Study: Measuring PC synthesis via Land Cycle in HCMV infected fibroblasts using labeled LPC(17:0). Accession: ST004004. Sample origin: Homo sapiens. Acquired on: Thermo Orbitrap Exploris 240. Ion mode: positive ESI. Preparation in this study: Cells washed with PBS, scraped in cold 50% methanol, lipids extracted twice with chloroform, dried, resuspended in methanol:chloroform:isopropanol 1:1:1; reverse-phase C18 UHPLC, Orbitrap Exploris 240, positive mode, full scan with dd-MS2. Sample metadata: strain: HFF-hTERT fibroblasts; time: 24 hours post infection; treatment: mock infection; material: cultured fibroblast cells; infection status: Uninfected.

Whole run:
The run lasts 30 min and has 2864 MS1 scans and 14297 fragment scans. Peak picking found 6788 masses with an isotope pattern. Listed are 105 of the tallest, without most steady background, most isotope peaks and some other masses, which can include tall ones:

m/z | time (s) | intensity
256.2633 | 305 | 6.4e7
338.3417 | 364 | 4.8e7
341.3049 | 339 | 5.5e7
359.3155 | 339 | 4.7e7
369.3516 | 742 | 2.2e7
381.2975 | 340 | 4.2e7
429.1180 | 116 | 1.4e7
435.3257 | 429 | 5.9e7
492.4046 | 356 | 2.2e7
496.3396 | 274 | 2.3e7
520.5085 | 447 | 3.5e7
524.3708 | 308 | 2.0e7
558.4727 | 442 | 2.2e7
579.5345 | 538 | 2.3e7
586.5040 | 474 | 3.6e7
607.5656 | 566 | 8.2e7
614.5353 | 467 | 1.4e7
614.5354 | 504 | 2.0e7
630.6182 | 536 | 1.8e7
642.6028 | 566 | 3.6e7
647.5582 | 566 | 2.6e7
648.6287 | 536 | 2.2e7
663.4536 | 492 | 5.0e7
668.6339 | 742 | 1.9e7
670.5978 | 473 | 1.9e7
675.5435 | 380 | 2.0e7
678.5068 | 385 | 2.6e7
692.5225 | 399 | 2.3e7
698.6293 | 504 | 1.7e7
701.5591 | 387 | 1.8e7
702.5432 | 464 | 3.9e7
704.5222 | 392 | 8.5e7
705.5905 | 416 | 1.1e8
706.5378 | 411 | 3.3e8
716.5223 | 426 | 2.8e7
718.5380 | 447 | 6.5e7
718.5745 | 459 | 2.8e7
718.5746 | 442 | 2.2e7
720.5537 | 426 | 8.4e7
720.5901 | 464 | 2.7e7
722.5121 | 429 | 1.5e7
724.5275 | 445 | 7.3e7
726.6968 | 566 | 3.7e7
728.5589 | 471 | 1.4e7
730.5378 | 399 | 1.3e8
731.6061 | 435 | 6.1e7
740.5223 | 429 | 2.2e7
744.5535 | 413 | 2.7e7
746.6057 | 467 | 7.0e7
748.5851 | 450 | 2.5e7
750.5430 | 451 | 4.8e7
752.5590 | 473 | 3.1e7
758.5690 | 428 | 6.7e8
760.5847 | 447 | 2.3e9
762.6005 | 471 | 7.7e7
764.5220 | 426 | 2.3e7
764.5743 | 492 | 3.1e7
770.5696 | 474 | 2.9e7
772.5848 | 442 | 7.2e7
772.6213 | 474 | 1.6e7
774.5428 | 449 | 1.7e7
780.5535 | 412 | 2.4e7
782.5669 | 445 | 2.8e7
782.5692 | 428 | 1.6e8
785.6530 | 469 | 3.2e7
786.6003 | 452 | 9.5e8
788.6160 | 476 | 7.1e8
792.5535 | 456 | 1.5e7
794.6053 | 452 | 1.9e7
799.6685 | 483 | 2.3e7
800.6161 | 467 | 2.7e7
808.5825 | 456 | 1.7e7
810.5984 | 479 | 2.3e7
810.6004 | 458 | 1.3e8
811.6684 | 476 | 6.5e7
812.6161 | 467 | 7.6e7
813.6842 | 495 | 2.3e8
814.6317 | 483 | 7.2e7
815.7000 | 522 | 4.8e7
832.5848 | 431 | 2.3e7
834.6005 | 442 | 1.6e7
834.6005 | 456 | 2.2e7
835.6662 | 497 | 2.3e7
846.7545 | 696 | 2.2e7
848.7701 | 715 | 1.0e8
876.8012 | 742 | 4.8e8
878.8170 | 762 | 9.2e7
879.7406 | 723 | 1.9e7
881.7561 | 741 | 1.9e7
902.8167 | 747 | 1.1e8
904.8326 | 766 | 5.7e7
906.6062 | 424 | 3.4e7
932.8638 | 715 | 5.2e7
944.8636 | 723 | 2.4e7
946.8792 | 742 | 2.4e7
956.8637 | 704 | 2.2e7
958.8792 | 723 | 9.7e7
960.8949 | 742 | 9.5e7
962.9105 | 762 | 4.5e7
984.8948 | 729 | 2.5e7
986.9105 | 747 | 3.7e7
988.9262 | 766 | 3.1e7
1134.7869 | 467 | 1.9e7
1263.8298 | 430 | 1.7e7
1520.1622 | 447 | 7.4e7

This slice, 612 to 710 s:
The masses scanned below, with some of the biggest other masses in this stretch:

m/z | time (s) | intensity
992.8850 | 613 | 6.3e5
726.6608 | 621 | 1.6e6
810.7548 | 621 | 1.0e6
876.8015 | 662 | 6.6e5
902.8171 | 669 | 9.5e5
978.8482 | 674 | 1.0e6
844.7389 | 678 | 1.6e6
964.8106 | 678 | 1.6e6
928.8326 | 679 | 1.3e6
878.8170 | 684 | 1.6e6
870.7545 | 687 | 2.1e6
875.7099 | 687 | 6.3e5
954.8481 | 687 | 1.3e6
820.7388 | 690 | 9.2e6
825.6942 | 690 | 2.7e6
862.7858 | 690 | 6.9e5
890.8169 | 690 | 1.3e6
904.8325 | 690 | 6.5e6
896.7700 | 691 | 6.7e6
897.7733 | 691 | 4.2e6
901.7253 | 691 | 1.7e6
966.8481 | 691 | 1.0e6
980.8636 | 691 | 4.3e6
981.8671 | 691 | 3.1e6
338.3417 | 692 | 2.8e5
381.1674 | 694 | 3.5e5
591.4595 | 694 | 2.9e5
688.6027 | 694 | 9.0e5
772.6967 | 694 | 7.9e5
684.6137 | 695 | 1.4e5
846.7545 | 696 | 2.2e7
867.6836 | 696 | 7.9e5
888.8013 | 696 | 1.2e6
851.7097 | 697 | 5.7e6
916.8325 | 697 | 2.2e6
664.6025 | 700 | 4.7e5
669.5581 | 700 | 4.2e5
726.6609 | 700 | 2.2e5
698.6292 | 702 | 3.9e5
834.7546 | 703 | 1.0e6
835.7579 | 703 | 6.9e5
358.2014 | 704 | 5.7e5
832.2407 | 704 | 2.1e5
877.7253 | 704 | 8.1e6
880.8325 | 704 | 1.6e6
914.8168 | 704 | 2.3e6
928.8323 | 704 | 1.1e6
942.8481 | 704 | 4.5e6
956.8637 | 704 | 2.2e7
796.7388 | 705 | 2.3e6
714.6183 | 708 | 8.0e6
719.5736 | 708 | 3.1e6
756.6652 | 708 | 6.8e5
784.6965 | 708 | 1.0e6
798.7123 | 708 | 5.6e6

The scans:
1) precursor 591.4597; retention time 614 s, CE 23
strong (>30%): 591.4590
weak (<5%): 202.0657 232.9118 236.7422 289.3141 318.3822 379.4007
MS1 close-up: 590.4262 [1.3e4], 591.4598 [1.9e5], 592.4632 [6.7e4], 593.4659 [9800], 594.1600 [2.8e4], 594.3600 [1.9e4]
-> Ion formula C34H64NaO6+; adduct and structure open. This ion alone may not settle the call.

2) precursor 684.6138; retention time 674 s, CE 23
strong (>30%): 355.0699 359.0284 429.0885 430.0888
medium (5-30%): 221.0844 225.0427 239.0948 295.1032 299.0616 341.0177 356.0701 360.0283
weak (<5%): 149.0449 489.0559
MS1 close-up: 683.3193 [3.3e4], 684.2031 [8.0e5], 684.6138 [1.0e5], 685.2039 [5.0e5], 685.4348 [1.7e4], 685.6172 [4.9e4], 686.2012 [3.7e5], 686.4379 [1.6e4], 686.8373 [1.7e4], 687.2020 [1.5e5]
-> Likely siloxane background ion. The spectrum may be mixed.

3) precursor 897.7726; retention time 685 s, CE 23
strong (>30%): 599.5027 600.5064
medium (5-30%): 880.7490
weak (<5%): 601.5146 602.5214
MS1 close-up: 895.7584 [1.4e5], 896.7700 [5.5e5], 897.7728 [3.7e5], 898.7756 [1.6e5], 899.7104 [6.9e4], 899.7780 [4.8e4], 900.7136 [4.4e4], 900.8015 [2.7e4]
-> Ion formula C57H102NO6+; adduct and structure open. The selected precursor is its M+1 isotope peak.

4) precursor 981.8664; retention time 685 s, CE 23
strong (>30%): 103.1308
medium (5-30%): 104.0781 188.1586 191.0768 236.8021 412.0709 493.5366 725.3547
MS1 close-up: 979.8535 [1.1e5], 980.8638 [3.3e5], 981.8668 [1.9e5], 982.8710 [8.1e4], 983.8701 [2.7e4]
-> Best ion formula, uncertain: C63H114NO6+. The selected precursor is its M+1 isotope peak.

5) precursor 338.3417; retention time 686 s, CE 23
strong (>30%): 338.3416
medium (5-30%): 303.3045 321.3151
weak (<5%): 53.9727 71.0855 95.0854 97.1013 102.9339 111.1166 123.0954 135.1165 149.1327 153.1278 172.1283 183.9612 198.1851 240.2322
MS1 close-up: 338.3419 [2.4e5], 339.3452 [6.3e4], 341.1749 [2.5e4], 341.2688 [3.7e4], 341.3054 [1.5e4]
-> A weak lead: FA 22:1 amide, C22H43NO, [M+H]+.
Assigned peaks:
71.0855 C5H11+
95.0854 C7H11+
97.1013 C7H13+
111.1166 C8H15+
135.1165 C10H15+
149.1327 C11H17+
153.1278 C10H17O+
198.1851 C12H24NO+
240.2322 C15H30NO+
303.3045 C22H39+
321.3151 C22H41O+
338.3416 C22H44NO+ precursor

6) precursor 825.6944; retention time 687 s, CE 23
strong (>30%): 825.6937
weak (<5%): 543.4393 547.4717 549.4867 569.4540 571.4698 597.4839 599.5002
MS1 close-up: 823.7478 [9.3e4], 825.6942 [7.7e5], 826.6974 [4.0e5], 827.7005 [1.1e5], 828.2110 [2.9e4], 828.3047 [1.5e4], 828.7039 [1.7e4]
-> Ion C51H94NaO6+, likely [M+Na]+ of C51H94O6; structure open.
Assigned peaks:
547.4717 C35H63O4+
569.4540 C35H62NaO4+
571.4698 C35H64NaO4+
597.4839 C37H66NaO4+
599.5002 C37H68NaO4+
825.6937 C51H94NaO6+ precursor

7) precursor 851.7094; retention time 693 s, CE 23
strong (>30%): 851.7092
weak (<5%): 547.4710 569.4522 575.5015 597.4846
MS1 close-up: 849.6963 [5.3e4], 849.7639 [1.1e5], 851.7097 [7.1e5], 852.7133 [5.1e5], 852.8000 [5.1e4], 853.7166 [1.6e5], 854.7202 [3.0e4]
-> Ion C53H96NaO6+, likely [M+Na]+ of C53H96O6; structure open.
Assigned peaks:
569.4522 C35H62NaO4+
597.4846 C37H66NaO4+
851.7092 C53H96NaO6+ precursor

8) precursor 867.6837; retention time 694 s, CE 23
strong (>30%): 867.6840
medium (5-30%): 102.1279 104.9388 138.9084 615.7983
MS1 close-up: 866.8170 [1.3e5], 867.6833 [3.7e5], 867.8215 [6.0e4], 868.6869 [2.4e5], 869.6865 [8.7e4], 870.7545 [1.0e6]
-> Appears at about the same time as scan 7, and the two masses fit one molecule, C53H96O6, as [M+Na]+ there and [M+K]+ here. That would make the ion C53H96KO6+.

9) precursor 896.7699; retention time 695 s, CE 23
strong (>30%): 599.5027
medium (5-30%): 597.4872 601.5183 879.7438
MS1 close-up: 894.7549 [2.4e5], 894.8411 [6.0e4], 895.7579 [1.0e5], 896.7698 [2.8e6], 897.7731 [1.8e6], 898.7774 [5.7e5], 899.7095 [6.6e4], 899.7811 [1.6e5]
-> triacylglycerol; TG 54:6; C57H98O6; [M+NH4]+.
Assigned peaks:
597.4872 C39H65O4+
599.5027 C39H67O4+
601.5183 C39H69O4+
879.7438 C57H99O6+

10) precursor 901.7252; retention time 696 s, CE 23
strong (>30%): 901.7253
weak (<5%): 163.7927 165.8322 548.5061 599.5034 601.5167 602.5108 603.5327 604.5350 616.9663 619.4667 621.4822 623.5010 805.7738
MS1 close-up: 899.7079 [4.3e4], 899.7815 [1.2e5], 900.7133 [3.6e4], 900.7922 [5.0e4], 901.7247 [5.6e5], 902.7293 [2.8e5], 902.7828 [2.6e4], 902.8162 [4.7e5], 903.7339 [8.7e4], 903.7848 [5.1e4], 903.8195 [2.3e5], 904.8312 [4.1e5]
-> Elutes with scan 9, and together they fit one molecule, C57H98O6, as [M+NH4]+ there and [M+Na]+ here. That would make the ion C57H98NaO6+.

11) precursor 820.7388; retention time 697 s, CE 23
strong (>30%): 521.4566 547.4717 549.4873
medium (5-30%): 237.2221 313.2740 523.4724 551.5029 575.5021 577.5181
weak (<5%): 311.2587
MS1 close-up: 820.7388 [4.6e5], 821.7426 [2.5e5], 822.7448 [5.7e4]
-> Elutes with scan 6, and together they fit one molecule, C51H94O6, as [M+Na]+ there and [M+NH4]+ here. Level 3: TG 48:2 | C51H94O6 | [M+NH4]+.
Assigned peaks:
237.2221 C16H29O+
311.2587 C19H35O3+
313.2740 C19H37O3+
521.4566 C33H61O4+
523.4724 C33H63O4+
547.4717 C35H63O4+
549.4873 C35H65O4+
551.5029 C35H67O4+
575.5021 C37H67O4+
577.5181 C37H69O4+

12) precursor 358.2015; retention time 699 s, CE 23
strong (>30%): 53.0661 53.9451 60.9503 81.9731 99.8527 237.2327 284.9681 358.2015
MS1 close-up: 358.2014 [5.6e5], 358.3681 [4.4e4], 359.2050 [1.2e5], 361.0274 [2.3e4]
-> Best ion formula, uncertain: C21H28NO4+. This scan alone may not settle the call.

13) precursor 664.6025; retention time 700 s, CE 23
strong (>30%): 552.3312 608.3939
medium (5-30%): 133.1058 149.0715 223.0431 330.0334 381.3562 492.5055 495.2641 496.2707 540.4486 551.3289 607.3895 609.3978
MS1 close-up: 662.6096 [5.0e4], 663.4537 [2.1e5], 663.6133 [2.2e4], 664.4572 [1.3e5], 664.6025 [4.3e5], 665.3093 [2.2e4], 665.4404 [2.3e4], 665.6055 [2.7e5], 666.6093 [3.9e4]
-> Best ion formula, uncertain: C45H78NO2+. This ion alone may not settle the call. Some main peaks are unassigned, so the spectrum may be mixed.

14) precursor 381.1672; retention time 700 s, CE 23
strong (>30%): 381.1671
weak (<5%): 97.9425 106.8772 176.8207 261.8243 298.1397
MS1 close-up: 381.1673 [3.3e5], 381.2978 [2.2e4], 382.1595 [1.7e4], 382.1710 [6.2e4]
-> Best ion formula, uncertain: C21H26NaO5+. This ion alone may not settle the call.

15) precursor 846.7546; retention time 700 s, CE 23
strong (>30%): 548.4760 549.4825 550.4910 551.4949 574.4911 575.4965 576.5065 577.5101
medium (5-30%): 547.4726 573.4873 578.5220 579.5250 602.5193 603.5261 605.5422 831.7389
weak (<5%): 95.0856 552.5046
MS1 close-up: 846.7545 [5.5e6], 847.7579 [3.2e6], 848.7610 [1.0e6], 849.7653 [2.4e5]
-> Comes out with scan 7, and together they fit one molecule, C53H96O6, as [M+Na]+ there and [M+NH4]+ here. That would make the ion C53H100NO6+.

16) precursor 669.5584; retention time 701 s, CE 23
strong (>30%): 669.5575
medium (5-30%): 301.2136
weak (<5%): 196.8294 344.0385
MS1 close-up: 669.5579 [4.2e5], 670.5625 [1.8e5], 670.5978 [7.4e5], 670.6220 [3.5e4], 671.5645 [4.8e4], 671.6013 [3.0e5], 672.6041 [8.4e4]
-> A weak lead: CE 18:3, C45H74O2, [M+Na]+. This scan alone may not settle the call.
Assigned peaks:
301.2136 C18H30NaO2+
669.5575 C45H74NaO2+ precursor

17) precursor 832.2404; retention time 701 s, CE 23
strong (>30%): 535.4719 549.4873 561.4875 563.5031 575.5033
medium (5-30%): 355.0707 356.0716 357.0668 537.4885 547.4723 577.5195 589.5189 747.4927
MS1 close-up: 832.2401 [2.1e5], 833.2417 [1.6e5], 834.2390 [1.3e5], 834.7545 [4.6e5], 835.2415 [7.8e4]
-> Likely siloxane background ion. This scan alone may not settle the call.

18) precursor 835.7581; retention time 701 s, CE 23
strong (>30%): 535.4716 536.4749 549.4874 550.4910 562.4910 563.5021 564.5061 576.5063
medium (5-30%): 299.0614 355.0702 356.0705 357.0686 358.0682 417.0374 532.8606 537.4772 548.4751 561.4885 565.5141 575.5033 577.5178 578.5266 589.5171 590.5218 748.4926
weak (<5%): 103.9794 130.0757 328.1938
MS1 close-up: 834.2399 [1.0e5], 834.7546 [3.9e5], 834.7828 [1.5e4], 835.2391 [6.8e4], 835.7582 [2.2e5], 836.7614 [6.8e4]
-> Ion formula C52H100NO6+; adduct and structure open. The selected precursor is its M+1 isotope peak.

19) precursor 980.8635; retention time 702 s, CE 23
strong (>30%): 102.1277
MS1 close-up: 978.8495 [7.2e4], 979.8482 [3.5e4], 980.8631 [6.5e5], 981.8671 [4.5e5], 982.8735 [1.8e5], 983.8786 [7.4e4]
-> Best ion formula, uncertain: C63H114NO6+.

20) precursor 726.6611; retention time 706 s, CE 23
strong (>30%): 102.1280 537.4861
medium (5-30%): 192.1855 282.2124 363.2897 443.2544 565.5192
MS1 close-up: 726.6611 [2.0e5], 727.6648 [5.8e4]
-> Best ion formula, uncertain: C44H88NO6+.
Assigned peaks:
363.2897 C23H39O3+
537.4861 C34H65O4+
565.5192 C36H69O4+

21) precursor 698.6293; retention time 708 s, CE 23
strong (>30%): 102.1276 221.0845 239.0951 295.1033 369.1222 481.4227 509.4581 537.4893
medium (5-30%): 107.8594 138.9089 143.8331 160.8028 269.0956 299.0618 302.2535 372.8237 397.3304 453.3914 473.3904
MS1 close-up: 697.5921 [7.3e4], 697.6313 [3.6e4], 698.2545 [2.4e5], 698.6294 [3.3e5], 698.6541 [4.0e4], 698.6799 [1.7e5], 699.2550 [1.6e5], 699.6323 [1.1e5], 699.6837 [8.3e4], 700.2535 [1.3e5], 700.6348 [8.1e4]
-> Ion formula C42H84NO6+; adduct and structure open. The spectrum may be mixed.

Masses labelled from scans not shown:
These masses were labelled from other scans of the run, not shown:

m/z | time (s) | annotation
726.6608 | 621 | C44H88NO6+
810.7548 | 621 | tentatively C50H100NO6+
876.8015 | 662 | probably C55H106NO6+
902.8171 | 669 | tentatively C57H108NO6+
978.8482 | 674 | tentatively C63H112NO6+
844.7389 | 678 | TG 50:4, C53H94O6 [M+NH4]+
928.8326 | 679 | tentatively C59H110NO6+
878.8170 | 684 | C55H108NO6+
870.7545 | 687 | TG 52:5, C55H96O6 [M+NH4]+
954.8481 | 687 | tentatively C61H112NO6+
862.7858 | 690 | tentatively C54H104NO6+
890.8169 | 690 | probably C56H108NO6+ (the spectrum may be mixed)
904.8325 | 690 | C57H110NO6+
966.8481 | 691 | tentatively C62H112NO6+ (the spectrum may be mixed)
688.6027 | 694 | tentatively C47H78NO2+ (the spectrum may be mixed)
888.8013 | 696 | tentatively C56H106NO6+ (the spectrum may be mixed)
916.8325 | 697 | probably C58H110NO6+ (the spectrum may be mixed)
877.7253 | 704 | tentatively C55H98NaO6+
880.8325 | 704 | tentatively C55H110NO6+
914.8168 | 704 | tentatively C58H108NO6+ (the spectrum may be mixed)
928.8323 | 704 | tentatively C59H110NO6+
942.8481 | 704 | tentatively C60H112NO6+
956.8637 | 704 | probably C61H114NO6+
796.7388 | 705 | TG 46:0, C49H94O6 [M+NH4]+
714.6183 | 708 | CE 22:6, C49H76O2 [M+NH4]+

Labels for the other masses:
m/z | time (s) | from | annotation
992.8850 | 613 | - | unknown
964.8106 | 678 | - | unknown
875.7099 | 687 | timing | probably [M+Na]+ of the molecule that gives 870.7545 (TG 52:5)
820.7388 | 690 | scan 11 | TG 48:2, C51H94O6 [M+NH4]+
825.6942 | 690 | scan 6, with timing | probably [M+Na]+ of the molecule that gives 820.7388 (TG 48:2)
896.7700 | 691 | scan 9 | TG 54:6, C57H98O6 [M+NH4]+
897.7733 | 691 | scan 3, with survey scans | probably an isotope peak of 896.7700
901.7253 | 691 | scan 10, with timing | probably [M+Na]+ of the molecule that gives 896.7700 (TG 54:6)
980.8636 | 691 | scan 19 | tentatively C63H114NO6+
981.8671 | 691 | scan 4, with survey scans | probably an isotope peak of 980.8636
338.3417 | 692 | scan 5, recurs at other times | tentatively FA 22:1 amide, C22H43NO [M+H]+, usually a lab contaminant (perhaps background, or a peak's tail)
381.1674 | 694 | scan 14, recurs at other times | tentatively C21H26NaO5+ (perhaps background, or a peak's tail)
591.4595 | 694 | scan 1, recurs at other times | probably C34H64NaO6+ (perhaps background, or a peak's tail)
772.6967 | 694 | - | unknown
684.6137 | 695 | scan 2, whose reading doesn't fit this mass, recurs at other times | unknown (perhaps background, or a peak's tail)
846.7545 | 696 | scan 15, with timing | probably [M+NH4]+ of the molecule that gives 851.7097 (C53H96O6)
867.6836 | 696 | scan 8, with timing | probably [M+K]+ of the molecule that gives 851.7097 (C53H96O6)
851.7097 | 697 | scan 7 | probably C53H96O6 [M+Na]+
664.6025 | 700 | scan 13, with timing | probably [M+NH4]+ of the molecule that gives 669.5581 (tentatively CE 18:3)
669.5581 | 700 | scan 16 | tentatively CE 18:3, C45H74O2 [M+Na]+
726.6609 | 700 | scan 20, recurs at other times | tentatively C44H88NO6+ (perhaps background, or a peak's tail)
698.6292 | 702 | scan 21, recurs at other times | probably C42H84NO6+ (the spectrum may be mixed) (perhaps background, or a peak's tail)
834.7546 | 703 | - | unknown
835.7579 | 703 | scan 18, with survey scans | probably an isotope peak of 834.7546
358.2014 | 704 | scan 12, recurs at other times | tentatively C21H28NO4+ (perhaps background, or a peak's tail)
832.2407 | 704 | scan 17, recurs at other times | probably a siloxane background ion (perhaps background, or a peak's tail)
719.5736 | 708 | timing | probably [M+Na]+ of the molecule that gives 714.6183 (CE 22:6)
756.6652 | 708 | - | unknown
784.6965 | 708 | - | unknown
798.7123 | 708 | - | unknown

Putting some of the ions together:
- At 687 s, 2 masses probably come from one molecule, TG 52:5 (C55H96O6): 870.7545 [M+NH4]+ and 875.7099 [M+Na]+.
- At 690 s, 2 masses probably come from one molecule, TG 48:2 (C51H94O6): 820.7388 [M+NH4]+ and 825.6942 [M+Na]+.
- At 691 s, 2 masses probably come from one molecule, TG 54:6 (C57H98O6): 896.7700 [M+NH4]+ and 901.7253 [M+Na]+.
- At 697 s, 3 masses probably come from one molecule, C53H96O6: 851.7097 [M+Na]+, 846.7545 [M+NH4]+ and 867.6836 [M+K]+.
- At 700 s, 2 masses probably come from one molecule, tentatively CE 18:3 (C45H74O2): 669.5581 [M+Na]+ and 664.6025 [M+NH4]+.
- At 708 s, 2 masses probably come from one molecule, CE 22:6 (C49H76O2): 714.6183 [M+NH4]+ and 719.5736 [M+Na]+.